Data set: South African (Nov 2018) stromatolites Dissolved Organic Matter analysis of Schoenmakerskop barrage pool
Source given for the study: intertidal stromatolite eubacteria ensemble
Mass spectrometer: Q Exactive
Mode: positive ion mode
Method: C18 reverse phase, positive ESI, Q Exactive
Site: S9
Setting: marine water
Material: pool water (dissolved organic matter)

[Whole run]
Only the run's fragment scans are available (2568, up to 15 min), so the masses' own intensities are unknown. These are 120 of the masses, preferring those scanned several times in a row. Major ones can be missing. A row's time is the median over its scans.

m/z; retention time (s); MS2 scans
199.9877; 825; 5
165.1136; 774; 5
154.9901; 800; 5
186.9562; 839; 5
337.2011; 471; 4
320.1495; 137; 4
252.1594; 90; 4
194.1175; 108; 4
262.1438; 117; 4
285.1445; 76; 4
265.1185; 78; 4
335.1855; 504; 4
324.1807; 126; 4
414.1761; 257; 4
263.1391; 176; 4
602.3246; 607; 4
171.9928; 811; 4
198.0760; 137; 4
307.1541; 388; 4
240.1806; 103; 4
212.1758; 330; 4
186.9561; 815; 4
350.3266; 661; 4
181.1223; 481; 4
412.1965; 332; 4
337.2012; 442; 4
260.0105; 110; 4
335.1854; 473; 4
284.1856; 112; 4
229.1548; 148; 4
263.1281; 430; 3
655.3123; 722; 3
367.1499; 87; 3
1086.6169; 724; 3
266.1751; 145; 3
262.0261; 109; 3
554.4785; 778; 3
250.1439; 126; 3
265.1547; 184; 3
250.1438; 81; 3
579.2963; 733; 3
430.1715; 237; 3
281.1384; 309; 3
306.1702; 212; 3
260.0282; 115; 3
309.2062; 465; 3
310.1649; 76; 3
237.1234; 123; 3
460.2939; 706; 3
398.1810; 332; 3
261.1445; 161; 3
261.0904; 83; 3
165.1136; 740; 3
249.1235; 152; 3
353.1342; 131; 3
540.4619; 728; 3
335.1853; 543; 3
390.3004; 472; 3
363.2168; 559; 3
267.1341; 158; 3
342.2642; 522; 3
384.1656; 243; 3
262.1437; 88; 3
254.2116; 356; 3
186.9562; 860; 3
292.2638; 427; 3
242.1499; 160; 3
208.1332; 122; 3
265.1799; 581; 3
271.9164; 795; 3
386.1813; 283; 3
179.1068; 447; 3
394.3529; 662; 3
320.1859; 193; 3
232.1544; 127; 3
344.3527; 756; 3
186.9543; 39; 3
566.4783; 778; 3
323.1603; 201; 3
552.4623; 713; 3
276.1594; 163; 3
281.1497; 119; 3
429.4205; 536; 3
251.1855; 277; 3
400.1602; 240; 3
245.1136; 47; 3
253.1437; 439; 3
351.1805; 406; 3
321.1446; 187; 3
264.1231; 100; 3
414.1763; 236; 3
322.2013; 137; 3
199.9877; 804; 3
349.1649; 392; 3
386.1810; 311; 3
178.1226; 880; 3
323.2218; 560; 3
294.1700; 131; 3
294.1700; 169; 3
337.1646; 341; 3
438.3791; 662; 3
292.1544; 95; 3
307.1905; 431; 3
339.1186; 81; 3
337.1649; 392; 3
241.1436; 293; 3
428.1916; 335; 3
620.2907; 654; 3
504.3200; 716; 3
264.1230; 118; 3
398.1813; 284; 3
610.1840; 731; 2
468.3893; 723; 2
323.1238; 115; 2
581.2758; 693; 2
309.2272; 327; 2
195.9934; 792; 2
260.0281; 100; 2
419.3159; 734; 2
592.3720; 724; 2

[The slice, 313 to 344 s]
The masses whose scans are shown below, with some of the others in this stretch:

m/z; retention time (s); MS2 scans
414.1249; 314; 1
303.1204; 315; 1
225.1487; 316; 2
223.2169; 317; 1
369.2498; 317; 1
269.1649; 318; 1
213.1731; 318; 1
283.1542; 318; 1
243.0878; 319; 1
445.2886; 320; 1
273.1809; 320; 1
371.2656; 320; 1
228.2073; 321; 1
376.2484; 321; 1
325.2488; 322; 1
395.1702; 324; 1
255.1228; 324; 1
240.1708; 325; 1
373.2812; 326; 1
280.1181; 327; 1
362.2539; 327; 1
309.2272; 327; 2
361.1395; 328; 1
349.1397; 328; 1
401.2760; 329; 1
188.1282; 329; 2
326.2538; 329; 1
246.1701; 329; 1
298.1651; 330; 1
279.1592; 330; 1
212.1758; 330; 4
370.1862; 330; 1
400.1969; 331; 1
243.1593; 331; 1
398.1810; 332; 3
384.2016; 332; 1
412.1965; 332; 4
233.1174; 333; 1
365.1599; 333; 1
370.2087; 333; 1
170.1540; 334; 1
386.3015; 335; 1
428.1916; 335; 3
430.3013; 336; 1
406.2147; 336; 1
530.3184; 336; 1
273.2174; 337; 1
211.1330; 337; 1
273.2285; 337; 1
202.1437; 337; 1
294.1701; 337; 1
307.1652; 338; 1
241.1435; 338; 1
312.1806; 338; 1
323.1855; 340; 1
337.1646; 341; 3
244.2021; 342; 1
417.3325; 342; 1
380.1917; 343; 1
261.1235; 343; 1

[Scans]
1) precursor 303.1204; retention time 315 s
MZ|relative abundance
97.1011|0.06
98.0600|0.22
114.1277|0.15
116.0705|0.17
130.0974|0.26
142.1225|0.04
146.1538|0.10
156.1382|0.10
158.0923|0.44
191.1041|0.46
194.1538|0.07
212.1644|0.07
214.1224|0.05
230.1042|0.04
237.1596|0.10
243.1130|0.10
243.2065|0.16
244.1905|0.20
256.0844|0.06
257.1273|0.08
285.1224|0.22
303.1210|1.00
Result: Composition C15H20NaO5+; not identified further. This ion alone may not settle the call.

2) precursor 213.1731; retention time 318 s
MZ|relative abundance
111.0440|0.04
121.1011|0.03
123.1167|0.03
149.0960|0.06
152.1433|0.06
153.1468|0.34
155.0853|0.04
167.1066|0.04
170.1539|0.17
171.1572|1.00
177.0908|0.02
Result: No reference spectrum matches. Formula: undetermined. Low-mass fragments fit 170.1539 C10H20NO+, 152.1433 C10H18N+.

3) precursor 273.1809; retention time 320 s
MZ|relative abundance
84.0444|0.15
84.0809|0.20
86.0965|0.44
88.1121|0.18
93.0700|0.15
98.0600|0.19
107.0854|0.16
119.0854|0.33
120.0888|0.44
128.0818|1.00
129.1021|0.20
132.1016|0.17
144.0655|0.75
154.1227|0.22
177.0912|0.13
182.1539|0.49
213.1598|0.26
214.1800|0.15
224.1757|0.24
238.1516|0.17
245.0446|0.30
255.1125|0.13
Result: Ion C13H25N2O4+, likely [M+H]+ of C13H24N2O4; structure open. Confidence 0.89. Likely class: Carboxylic acids and derivatives. A better scan would help confirm this.
Peak formulas, by exact mass:
- 84.0444 = C4H6NO+
- 84.0809 = C5H10N+
- 86.0965 = C5H12N+
- 88.1121 = C5H14N+
- 93.0700 = C7H9+
- 98.0600 = C5H8NO+
- 107.0854 = C8H11+
- 119.0854 = C9H11+
- 129.1021 = C6H13N2O+
- 132.1016 = C6H14NO2+
- 144.0655 = C6H10NO3+
- 154.1227 = C9H16NO+
- 177.0912 = C11H13O2+
- 182.1539 = C11H20NO+ (loss of C2H5NO3)
- 213.1598 = C11H21N2O2+ (loss of C2H4O2)
- 214.1800 = C12H24NO2+ (loss of CHNO2)

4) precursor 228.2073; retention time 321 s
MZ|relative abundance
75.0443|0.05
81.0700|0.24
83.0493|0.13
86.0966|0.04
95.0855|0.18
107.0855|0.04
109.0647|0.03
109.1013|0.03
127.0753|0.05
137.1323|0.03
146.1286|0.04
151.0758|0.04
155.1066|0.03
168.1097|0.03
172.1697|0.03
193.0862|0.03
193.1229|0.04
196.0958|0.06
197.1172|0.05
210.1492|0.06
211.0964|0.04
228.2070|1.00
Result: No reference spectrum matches. Ranked ion formulas (unconfirmed): C12H26N3O+ 0.17. Low-mass fragments fit 172.1697 C10H22NO+, 146.1286 C6H16N3O+, 137.1323 C10H17+, 109.1013 C8H13+, 95.0855 C7H11+, 86.0966 C5H12N+, 83.0493 C5H7O+, 81.0700 C6H9+.

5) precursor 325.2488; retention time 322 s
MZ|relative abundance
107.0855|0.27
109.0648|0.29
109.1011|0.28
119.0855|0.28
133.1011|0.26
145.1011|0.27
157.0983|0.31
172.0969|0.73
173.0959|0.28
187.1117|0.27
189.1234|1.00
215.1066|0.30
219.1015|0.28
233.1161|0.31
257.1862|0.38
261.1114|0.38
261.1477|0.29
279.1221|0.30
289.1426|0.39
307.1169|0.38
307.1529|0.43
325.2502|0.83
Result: Ion C18H33N2O3+, likely [M+H]+ of C18H32N2O3; structure open. A better scan would help confirm this. Confidence 0.90.
Peak formulas, by exact mass:
- 107.0855 = C8H11+
- 109.0648 = C7H9O+
- 109.1011 = C8H13+
- 119.0855 = C9H11+
- 133.1011 = C10H13+
- 145.1011 = C11H13+
- 172.0969 = C8H14NO3+
- 173.0959 = C12H13O+
- 189.1234 = C8H17N2O3+
- 257.1862 = C13H25N2O3+ (loss of C5H8)
- 325.2502 = C18H33N2O3+ (precursor)

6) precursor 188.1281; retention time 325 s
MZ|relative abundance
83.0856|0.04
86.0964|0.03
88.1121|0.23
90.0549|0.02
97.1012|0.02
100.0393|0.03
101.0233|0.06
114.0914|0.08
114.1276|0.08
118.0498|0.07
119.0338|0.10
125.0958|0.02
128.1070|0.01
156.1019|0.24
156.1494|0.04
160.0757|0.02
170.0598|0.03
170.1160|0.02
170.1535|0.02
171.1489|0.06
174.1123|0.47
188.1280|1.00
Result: Ion C9H18NO3+, likely [M+H]+ of C9H17NO3; structure open. Confidence 0.88.
Chance of each structure for C9H17NO3 [M+H]+:
- methyl 3-(3-methylbutylamino)-3-oxopropanoate, COC(=O)CC(=O)NCCC(C)C, p=11%
- none of these, p=89%
Peak formulas, by exact mass:
- 83.0856 = C6H11+
- 86.0964 = C5H12N+
- 88.1121 = C5H14N+
- 100.0393 = C4H6NO2+ (loss of C5H12O)
- 101.0233 = C4H5O3+ (loss of C5H13N)
- 114.0914 = C6H12NO+ (loss of C3H6O2)
- 114.1276 = C7H16N+ (loss of C2H2O3)
- 118.0498 = C4H8NO3+ (loss of C5H10)
- 156.1019 = C8H14NO2+ (loss of CH4O)
- 174.1123 = C8H16NO3+ (loss of CH2)
- 188.1280 = C9H18NO3+ (precursor)

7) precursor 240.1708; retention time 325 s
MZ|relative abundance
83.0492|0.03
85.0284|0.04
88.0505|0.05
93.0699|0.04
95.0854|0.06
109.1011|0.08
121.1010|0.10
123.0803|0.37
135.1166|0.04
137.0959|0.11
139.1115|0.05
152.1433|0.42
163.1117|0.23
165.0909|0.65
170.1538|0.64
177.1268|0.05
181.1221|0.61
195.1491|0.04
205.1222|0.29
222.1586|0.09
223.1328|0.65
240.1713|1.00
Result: Ion C12H22N3O2+, likely [M+H]+ of C12H21N3O2; structure open. Confidence 0.96.
Peak formulas, by exact mass:
- 83.0492 = C5H7O+
- 85.0284 = C4H5O2+
- 93.0699 = C7H9+
- 95.0854 = C7H11+
- 109.1011 = C8H13+
- 121.1010 = C9H13+
- 123.0803 = C8H11O+
- 135.1166 = C10H15+
- 137.0959 = C9H13O+
- 139.1115 = C9H15O+
- 152.1433 = C10H18N+ (loss of C2H4N2O2)
- 163.1117 = C11H15O+ (loss of CH7N3O)
- 165.0909 = C10H13O2+ (loss of C2H9N3)
- 170.1538 = C10H20NO+ (loss of C2H2N2O)
- 181.1221 = C11H17O2+ (loss of CH5N3)
- 195.1491 = C11H19N2O+ (loss of CH3NO)
- 240.1713 = C12H22N3O2+ (precursor)

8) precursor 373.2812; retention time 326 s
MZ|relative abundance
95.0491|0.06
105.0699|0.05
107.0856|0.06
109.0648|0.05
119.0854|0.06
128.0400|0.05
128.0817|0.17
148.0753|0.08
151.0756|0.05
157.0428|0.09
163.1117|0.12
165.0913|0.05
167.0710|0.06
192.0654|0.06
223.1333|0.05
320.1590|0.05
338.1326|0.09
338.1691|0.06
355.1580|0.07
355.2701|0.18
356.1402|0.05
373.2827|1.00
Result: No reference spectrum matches. Ranked ion formulas (unconfirmed): C18H37N4O4+ 0.79. The first would be C18H36N4O4 as [M+H]+. If C18H37N4O4+: assigned product ions: 355.2701 C18H35N4O3+, 192.0654 C10H10NO3+, 167.0710 C9H11O3+, 165.0913 C10H13O2+, 163.1117 C11H15O+, 151.0756 C9H11O2+, 148.0753 C9H10NO+, 128.0817 C5H10N3O+, 119.0854 C9H11+, 109.0648 C7H9O+, 107.0856 C8H11+, 105.0699 C8H9+, 95.0491 C6H7O+. Losses from the precursor: H2O to 355.2701.

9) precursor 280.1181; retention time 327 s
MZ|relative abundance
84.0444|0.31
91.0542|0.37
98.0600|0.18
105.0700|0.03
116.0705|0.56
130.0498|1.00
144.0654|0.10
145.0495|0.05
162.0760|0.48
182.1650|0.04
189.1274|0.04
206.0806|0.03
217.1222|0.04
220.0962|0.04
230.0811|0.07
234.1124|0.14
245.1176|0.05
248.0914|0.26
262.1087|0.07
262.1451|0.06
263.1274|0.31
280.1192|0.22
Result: Ion C14H18NO5+, likely [M+H]+ of C14H17NO5; structure open. Confidence 0.99. Likely class: Carboxylic acids and derivatives.
Chance of each structure for C14H17NO5 [M+H]+:
- 5-methoxy-5-oxo-2-[(2-phenylacetyl)amino]pentanoic acid, COC(=O)CCC(NC(=O)Cc1ccccc1)C(=O)O, p=10%
- 2-[(2-phenylacetyl)amino]hexanedioic acid, O=C(O)CCCC(NC(=O)Cc1ccccc1)C(=O)O, p=6%
- none of these, p=84%
Peak formulas, by exact mass:
- 84.0444 = C4H6NO+
- 91.0542 = C7H7+
- 98.0600 = C5H8NO+
- 116.0705 = C5H10NO2+
- 130.0498 = C5H8NO3+
- 144.0654 = C6H10NO3+
- 145.0495 = C6H9O4+
- 162.0760 = C6H12NO4+
- 189.1274 = C13H17O+ (loss of CHNO4)
- 230.0811 = C13H12NO3+
- 234.1124 = C13H16NO3+ (loss of CH2O2)
- 248.0914 = C13H14NO4+ (loss of CH4O)
- 280.1192 = C14H18NO5+ (precursor)

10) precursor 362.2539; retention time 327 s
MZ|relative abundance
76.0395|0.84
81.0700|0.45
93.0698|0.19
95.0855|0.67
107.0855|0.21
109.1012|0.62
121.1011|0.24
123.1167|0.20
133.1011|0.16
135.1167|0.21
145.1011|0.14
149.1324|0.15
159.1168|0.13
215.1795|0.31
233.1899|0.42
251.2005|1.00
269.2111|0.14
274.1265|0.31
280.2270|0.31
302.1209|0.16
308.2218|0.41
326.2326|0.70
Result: Ion C18H36NO6+, likely [M+H]+ of C18H35NO6; structure open. Confidence 0.98.
Chance of each structure for C18H35NO6 [M+H]+:
- O=C(O)CNC(=O)CCCCCCCC(O)C(O)CCCCCCO (in silico), p=16%
- none of these, p=84%
Peak formulas, by exact mass:
- 76.0395 = C2H6NO2+
- 81.0700 = C6H9+
- 93.0698 = C7H9+
- 95.0855 = C7H11+
- 107.0855 = C8H11+
- 109.1012 = C8H13+
- 121.1011 = C9H13+
- 123.1167 = C9H15+
- 133.1011 = C10H13+
- 135.1167 = C10H15+
- 145.1011 = C11H13+
- 149.1324 = C11H17+
- 159.1168 = C12H15+
- 215.1795 = C16H23+
- 233.1899 = C16H25O+
- 251.2005 = C16H27O2+
- 269.2111 = C16H29O3+ (loss of C2H7NO3)
- 280.2270 = C17H30NO2+
- 308.2218 = C18H30NO3+ (loss of 3 H2O)
- 326.2326 = C18H32NO4+ (loss of 2 H2O)

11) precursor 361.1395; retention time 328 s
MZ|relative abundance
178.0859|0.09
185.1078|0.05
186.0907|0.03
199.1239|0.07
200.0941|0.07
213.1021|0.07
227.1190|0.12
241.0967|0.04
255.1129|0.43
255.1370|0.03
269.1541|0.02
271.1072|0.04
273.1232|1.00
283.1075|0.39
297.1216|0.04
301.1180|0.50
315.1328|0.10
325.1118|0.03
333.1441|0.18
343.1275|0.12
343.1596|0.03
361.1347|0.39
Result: Ion C18H21N2O6+, likely [M+H]+ of C18H20N2O6; structure open. Confidence 0.96.
Chance of each structure for C18H20N2O6 [M+H]+:
- CC1=C(CCC(=O)O)C(=Cc2[nH]c(C=O)c(C)c2CCC(=O)O)NC1=O (in silico), p=9%
- Cc1c(-c2[nH]c(C=O)c(CCC(=O)O)c2C)[nH]c(C=O)c1CCC(=O)O (in silico), p=3%
- Cc1c(C=O)[nH]c(-c2[nH]c(C=O)c(C)c2CCC(=O)O)c1CCC(=O)O (in silico), p=3%
- none of these, p=85%
Peak formulas, by exact mass:
- 178.0859 = C10H12NO2+
- 185.1078 = C12H13N2+
- 199.1239 = C13H15N2+
- 213.1021 = C13H13N2O+
- 241.0967 = C14H13N2O2+
- 255.1129 = C15H15N2O2+
- 273.1232 = C15H17N2O3+ (loss of C3H4O3)
- 283.1075 = C16H15N2O3+ (loss of C2H6O3)
- 301.1180 = C16H17N2O4+ (loss of C2H4O2)
- 315.1328 = C17H19N2O4+ (loss of CH2O2)
- 333.1441 = C17H21N2O5+ (loss of CO)
- 343.1275 = C18H19N2O5+ (loss of H2O)

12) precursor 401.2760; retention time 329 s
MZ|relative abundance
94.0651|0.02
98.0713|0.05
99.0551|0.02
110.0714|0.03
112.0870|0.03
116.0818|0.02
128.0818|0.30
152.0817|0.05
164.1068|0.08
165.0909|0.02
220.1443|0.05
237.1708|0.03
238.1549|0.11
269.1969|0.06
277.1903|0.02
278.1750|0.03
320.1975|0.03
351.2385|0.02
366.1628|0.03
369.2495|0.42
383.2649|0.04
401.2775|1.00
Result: Ion C19H37N4O5+, likely [M+H]+ of C19H36N4O5; structure open. Confidence 0.88.
Peak formulas, by exact mass:
- 94.0651 = C6H8N+
- 98.0713 = C4H8N3+
- 99.0551 = C4H7N2O+
- 110.0714 = C5H8N3+
- 112.0870 = C5H10N3+
- 116.0818 = C4H10N3O+
- 128.0818 = C5H10N3O+
- 152.0817 = C7H10N3O+
- 164.1068 = C10H14NO+
- 165.0909 = C10H13O2+
- 220.1443 = C12H18N3O+
- 237.1708 = C12H21N4O+
- 238.1549 = C12H20N3O2+
- 269.1969 = C13H25N4O2+
- 277.1903 = C16H25N2O2+
- 278.1750 = C16H24NO3+
- 320.1975 = C17H26N3O3+
- 351.2385 = C18H31N4O3+
- 369.2495 = C18H33N4O4+ (loss of CH4O)
- 383.2649 = C19H35N4O4+ (loss of H2O)
- 401.2775 = C19H37N4O5+ (precursor)

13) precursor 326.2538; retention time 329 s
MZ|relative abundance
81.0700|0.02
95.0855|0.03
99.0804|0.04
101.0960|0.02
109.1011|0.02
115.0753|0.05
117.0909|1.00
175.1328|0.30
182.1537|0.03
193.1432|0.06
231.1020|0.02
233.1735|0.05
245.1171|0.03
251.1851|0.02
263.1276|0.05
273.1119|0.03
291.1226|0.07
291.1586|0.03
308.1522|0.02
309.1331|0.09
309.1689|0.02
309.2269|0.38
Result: Ion C15H36NO6+, likely [M+NH4]+ of C15H32O6; structure open. Confidence 0.99. Likely class: Organooxygen compounds.
Peak formulas, by exact mass:
- 115.0753 = C6H11O2+
- 117.0909 = C6H13O2+
- 175.1328 = C9H19O3+
- 193.1432 = C9H21O4+
- 309.2269 = C15H33O6+ (loss of NH3)

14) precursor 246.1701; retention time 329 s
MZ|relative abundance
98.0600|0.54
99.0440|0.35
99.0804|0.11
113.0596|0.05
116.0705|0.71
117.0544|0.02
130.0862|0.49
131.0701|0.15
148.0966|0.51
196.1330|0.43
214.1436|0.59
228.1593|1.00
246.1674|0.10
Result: Composition C12H24NO4+; not identified further. Confidence 1.00.
Peak formulas, by exact mass:
- 98.0600 = C5H8NO+
- 99.0440 = C5H7O2+
- 99.0804 = C6H11O+
- 113.0596 = C6H9O2+
- 116.0705 = C5H10NO2+
- 130.0862 = C6H12NO2+
- 131.0701 = C6H11O3+
- 148.0966 = C6H14NO3+ (loss of C6H10O)
- 196.1330 = C11H18NO2+
- 214.1436 = C11H20NO3+ (loss of CH4O)
- 228.1593 = C12H22NO3+ (loss of H2O)
- 246.1674 = C12H24NO4+ (precursor)

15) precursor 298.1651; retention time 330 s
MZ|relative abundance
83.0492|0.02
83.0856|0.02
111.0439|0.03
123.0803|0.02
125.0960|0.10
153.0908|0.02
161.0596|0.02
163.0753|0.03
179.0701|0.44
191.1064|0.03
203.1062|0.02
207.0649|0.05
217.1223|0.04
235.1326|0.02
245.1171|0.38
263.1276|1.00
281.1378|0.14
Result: Ion C15H24NO5+, likely [M+NH4]+ of C15H20O5; structure open. Confidence 0.99.
Peak formulas, by exact mass:
- 125.0960 = C8H13O+
- 179.0701 = C10H11O3+
- 217.1223 = C14H17O2+
- 245.1171 = C15H17O3+ (loss of 2 H2O + NH3)
- 263.1276 = C15H19O4+ (loss of H2O + NH3)
- 281.1378 = C15H21O5+ (loss of NH3)

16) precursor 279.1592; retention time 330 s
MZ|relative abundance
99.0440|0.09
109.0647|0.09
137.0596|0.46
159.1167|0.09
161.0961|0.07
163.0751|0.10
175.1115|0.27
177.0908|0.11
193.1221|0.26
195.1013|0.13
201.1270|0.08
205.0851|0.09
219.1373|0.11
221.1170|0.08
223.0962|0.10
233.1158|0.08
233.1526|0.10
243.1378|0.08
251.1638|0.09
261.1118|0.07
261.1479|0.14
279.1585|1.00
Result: Formula only (level 4): ion C16H23O4+; adduct uncertain.
Peak formulas, by exact mass:
- 99.0440 = C5H7O2+
- 109.0647 = C7H9O+
- 137.0596 = C8H9O2+
- 159.1167 = C12H15+
- 161.0961 = C11H13O+
- 163.0751 = C10H11O2+
- 175.1115 = C12H15O+
- 177.0908 = C11H13O2+
- 193.1221 = C12H17O2+ (loss of C4H6O2)
- 195.1013 = C11H15O3+ (loss of C5H8O)
- 201.1270 = C14H17O+ (loss of C2H6O3)
- 205.0851 = C12H13O3+ (loss of C4H10O)
- 219.1373 = C14H19O2+ (loss of C2H4O2)
- 221.1170 = C13H17O3+ (loss of C3H6O)
- 223.0962 = C12H15O4+ (loss of C4H8)
- 233.1526 = C15H21O2+ (loss of CH2O2)
- 243.1378 = C16H19O2+ (loss of 2 H2O)
- 251.1638 = C15H23O3+ (loss of CO)
- 261.1479 = C16H21O3+ (loss of H2O)
- 279.1585 = C16H23O4+ (precursor)

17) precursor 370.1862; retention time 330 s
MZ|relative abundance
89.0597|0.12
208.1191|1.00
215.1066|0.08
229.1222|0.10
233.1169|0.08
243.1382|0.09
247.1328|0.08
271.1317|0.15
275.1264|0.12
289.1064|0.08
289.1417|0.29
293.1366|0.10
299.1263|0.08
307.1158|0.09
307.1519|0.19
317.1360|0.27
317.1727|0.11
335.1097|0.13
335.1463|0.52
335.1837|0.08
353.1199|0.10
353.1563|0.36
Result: Tentative composition C18H28NO7+. This ion alone may not settle the call.

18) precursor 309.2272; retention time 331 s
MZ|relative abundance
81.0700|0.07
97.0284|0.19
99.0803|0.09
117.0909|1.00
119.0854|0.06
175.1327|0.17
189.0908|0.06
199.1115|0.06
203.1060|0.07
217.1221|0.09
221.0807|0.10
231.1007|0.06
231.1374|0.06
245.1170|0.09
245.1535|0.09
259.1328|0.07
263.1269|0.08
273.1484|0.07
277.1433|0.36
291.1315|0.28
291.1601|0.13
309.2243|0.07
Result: Elutes with scan 13, and the two masses fit one molecule, C15H32O6, as [M+NH4]+ there and [M+H]+ here. That would make the ion C15H33O6+.
Peak formulas, by exact mass:
- 81.0700 = C6H9+
- 97.0284 = C5H5O2+
- 99.0803 = C6H11O+
- 117.0909 = C6H13O2+
- 119.0854 = C9H11+
- 175.1327 = C9H19O3+
- 309.2243 = C15H33O6+ (precursor)

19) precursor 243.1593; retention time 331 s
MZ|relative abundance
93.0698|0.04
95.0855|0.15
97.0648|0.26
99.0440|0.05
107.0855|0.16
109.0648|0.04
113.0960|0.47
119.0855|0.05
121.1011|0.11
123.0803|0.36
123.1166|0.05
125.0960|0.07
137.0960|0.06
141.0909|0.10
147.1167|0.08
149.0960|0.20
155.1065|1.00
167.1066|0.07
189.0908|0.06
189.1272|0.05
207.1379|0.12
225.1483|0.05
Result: Ion C13H23O4+, likely [M+H]+ of C13H22O4; structure open. Confidence 0.94.
Peak formulas, by exact mass:
- 93.0698 = C7H9+
- 95.0855 = C7H11+
- 97.0648 = C6H9O+
- 99.0440 = C5H7O2+
- 107.0855 = C8H11+
- 109.0648 = C7H9O+
- 113.0960 = C7H13O+
- 119.0855 = C9H11+
- 121.1011 = C9H13+
- 123.0803 = C8H11O+
- 123.1166 = C9H15+
- 125.0960 = C8H13O+
- 137.0960 = C9H13O+
- 141.0909 = C8H13O2+
- 147.1167 = C11H15+
- 149.0960 = C10H13O+
- 155.1065 = C9H15O2+ (loss of C4H8O2)
- 167.1066 = C10H15O2+ (loss of C3H8O2)
- 189.1272 = C13H17O+ (loss of 3 H2O)
- 207.1379 = C13H19O2+ (loss of 2 H2O)
- 225.1483 = C13H21O3+ (loss of H2O)

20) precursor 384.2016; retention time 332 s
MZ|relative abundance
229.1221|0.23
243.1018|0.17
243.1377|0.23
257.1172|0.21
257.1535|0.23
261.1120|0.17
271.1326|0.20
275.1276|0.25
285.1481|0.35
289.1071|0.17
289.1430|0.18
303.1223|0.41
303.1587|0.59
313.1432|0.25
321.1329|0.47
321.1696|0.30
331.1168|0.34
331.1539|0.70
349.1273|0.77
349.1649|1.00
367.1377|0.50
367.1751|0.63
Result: Ion C19H30NO7+, likely [M+NH4]+ of C19H26O7; structure open. Confidence 0.97.
Peak formulas, by exact mass:
- 243.1377 = C16H19O2+
- 257.1172 = C16H17O3+
- 257.1535 = C17H21O2+
- 271.1326 = C17H19O3+
- 275.1276 = C16H19O4+
- 285.1481 = C18H21O3+
- 289.1071 = C16H17O5+
- 289.1430 = C17H21O4+
- 303.1223 = C17H19O5+
- 303.1587 = C18H23O4+
- 313.1432 = C19H21O4+
- 321.1329 = C17H21O6+
- 321.1696 = C18H25O5+ (loss of CH5NO2)
- 331.1539 = C19H23O5+ (loss of 2 H2O + NH3)
- 349.1649 = C19H25O6+ (loss of H2O + NH3)
- 367.1751 = C19H27O7+ (loss of NH3)

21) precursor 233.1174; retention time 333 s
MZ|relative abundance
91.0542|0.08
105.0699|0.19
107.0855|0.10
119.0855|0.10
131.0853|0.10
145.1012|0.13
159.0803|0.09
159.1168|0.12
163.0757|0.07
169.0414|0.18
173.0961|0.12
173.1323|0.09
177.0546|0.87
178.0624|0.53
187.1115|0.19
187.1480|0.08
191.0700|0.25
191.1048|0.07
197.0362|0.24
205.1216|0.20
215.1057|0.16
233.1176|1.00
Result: Composition C14H17O3+; not identified further. Confidence 1.00.
Peak formulas, by exact mass:
- 91.0542 = C7H7+
- 105.0699 = C8H9+
- 107.0855 = C8H11+
- 119.0855 = C9H11+
- 131.0853 = C10H11+
- 145.1012 = C11H13+ (loss of C3H4O3)
- 159.0803 = C11H11O+ (loss of C3H6O2)
- 159.1168 = C12H15+ (loss of C2H2O3)
- 163.0757 = C10H11O2+ (loss of C4H6O)
- 173.0961 = C12H13O+ (loss of C2H4O2)
- 177.0546 = C10H9O3+ (loss of C4H8)
- 178.0624 = C10H10O3+•
- 187.1115 = C13H15O+ (loss of CH2O2)
- 191.0700 = C11H11O3+ (loss of C3H6)
- 205.1216 = C13H17O2+ (loss of CO)
- 215.1057 = C14H15O2+ (loss of H2O)
- 233.1176 = C14H17O3+ (precursor)

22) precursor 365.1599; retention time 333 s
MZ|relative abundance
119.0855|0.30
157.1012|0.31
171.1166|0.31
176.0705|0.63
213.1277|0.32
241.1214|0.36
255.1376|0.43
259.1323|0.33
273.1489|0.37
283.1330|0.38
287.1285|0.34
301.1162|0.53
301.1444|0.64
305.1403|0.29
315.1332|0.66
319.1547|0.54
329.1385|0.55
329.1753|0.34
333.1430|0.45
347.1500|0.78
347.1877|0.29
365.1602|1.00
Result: Ion C19H25O7+, likely [M+H]+ of C19H24O7; structure open. Confidence 0.94.
Peak formulas, by exact mass:
- 119.0855 = C9H11+
- 157.1012 = C12H13+
- 171.1166 = C13H15+
- 213.1277 = C15H17O+
- 241.1214 = C16H17O2+
- 255.1376 = C17H19O2+
- 259.1323 = C16H19O3+
- 273.1489 = C17H21O3+ (loss of C2H4O4)
- 283.1330 = C18H19O3+
- 287.1285 = C17H19O4+ (loss of C2H6O3)
- 319.1547 = C18H23O5+ (loss of CH2O2)
- 329.1385 = C19H21O5+ (loss of 2 H2O)
- 365.1602 = C19H25O7+ (precursor)

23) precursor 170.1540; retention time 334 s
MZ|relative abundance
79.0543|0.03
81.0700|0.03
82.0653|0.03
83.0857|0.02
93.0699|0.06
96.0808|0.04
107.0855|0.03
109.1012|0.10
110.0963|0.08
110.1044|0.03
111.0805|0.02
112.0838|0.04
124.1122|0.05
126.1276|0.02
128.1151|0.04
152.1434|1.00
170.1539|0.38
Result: Composition C10H20NO+; not identified further. Confidence 0.98.
Peak formulas, by exact mass:
- 93.0699 = C7H9+
- 96.0808 = C6H10N+ (loss of C4H10O)
- 109.1012 = C8H13+ (loss of C2H7NO)
- 110.0963 = C7H12N+ (loss of C3H8O)
- 124.1122 = C8H14N+ (loss of C2H6O)
- 152.1434 = C10H18N+ (loss of H2O)
- 170.1539 = C10H20NO+ (precursor)

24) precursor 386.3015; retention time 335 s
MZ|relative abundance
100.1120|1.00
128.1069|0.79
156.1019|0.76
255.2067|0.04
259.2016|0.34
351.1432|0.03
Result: Ion C20H40N3O4+, likely [M+H]+ of C20H39N3O4; structure open. Confidence 0.99. Likely class: Carboxylic acids and derivatives.
Peak formulas, by exact mass:
- 100.1120 = C6H14N+
- 128.1069 = C7H14NO+
- 156.1019 = C8H14NO2+
- 259.2016 = C13H27N2O3+

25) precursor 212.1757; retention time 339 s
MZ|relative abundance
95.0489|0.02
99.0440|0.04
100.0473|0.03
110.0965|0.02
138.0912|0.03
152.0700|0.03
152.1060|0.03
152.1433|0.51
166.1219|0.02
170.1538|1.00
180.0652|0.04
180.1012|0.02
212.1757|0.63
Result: Ion C11H22N3O+, likely [M+H]+ of C11H21N3O; structure open. Confidence 0.80.
Peak formulas, by exact mass:
- 152.1433 = C10H18N+ (loss of CH4N2O)
- 170.1538 = C10H20NO+ (loss of CH2N2)
- 212.1757 = C11H22N3O+ (precursor)

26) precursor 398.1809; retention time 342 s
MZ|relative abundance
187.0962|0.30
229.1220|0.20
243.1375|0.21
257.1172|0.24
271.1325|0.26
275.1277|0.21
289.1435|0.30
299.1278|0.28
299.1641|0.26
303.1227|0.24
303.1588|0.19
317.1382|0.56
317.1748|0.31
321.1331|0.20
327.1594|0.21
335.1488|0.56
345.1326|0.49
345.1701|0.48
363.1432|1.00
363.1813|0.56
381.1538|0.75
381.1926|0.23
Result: Ion C19H28NO8+, likely [M+NH4]+ of C19H24O8; structure open. Confidence 0.96.
Peak formulas, by exact mass:
- 187.0962 = C9H15O4+
- 229.1220 = C15H17O2+
- 243.1375 = C16H19O2+
- 257.1172 = C16H17O3+
- 271.1325 = C17H19O3+
- 275.1277 = C16H19O4+
- 289.1435 = C17H21O4+
- 299.1278 = C18H19O4+
- 303.1227 = C17H19O5+
- 303.1588 = C18H23O4+ (loss of CH5NO4)
- 317.1382 = C18H21O5+
- 321.1331 = C17H21O6+ (loss of C2H7NO2)
- 335.1488 = C18H23O6+ (loss of CH5NO2)
- 345.1326 = C19H21O6+ (loss of 2 H2O + NH3)
- 363.1432 = C19H23O7+ (loss of H2O + NH3)
- 381.1538 = C19H25O8+ (loss of NH3)

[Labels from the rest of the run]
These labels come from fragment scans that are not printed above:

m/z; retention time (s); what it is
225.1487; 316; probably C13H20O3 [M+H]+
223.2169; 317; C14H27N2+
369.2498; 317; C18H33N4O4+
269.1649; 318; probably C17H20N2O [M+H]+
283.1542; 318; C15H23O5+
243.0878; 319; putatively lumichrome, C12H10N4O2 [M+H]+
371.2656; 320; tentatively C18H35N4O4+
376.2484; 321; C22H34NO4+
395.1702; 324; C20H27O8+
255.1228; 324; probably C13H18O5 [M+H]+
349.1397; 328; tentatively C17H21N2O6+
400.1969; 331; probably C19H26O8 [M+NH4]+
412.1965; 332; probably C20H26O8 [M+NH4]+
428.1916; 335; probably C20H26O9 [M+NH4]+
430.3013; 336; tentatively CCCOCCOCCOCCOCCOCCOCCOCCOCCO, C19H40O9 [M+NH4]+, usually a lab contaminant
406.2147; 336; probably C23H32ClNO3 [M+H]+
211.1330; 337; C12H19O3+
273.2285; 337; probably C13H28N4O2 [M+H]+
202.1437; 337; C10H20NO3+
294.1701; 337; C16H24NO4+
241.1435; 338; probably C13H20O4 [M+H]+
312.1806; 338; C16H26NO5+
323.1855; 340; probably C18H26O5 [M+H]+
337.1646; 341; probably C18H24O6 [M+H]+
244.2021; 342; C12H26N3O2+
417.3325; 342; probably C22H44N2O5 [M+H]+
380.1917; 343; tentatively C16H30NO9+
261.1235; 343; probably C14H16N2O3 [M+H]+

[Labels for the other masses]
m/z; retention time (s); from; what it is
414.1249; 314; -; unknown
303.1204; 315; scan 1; probably C15H20NaO5+
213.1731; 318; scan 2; unknown
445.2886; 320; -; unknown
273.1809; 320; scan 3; probably C13H24N2O4 [M+H]+
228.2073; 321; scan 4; unknown
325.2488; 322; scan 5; probably C18H32N2O3 [M+H]+
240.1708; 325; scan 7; probably C12H21N3O2 [M+H]+
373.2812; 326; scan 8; unknown
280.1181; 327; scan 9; probably C14H17NO5 [M+H]+
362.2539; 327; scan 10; probably C18H35NO6 [M+H]+
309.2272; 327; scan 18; probably C15H32O6 [M+H]+
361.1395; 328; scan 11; probably C18H20N2O6 [M+H]+
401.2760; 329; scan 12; probably C19H36N4O5 [M+H]+
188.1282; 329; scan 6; probably C9H17NO3 [M+H]+
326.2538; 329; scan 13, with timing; probably [M+NH4]+ of the molecule that gives 309.2272 (C15H32O6)
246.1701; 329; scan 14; C12H24NO4+
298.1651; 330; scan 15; probably C15H20O5 [M+NH4]+
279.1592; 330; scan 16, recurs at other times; C16H23O4+ (perhaps background, or a peak's tail)
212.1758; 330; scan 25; probably C11H21N3O [M+H]+
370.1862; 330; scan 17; tentatively C18H28NO7+
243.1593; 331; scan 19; probably C13H22O4 [M+H]+
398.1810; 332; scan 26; probably C19H24O8 [M+NH4]+
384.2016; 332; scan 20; probably C19H26O7 [M+NH4]+
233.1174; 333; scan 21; C14H17O3+
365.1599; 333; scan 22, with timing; probably [M+H-H2O]+ of the molecule that gives 400.1969 (C19H26O8)
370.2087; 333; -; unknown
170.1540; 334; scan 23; C10H20NO+
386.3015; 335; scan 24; probably C20H39N3O4 [M+H]+
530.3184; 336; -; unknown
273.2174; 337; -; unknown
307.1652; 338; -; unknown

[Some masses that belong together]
- At 327 s, 2 masses probably come from one molecule, C15H32O6: 309.2272 [M+H]+ and 326.2538 [M+NH4]+.
- At 331 s, 2 masses probably come from one molecule, C19H26O8: 400.1969 [M+NH4]+ and 365.1599 [M+H-H2O]+.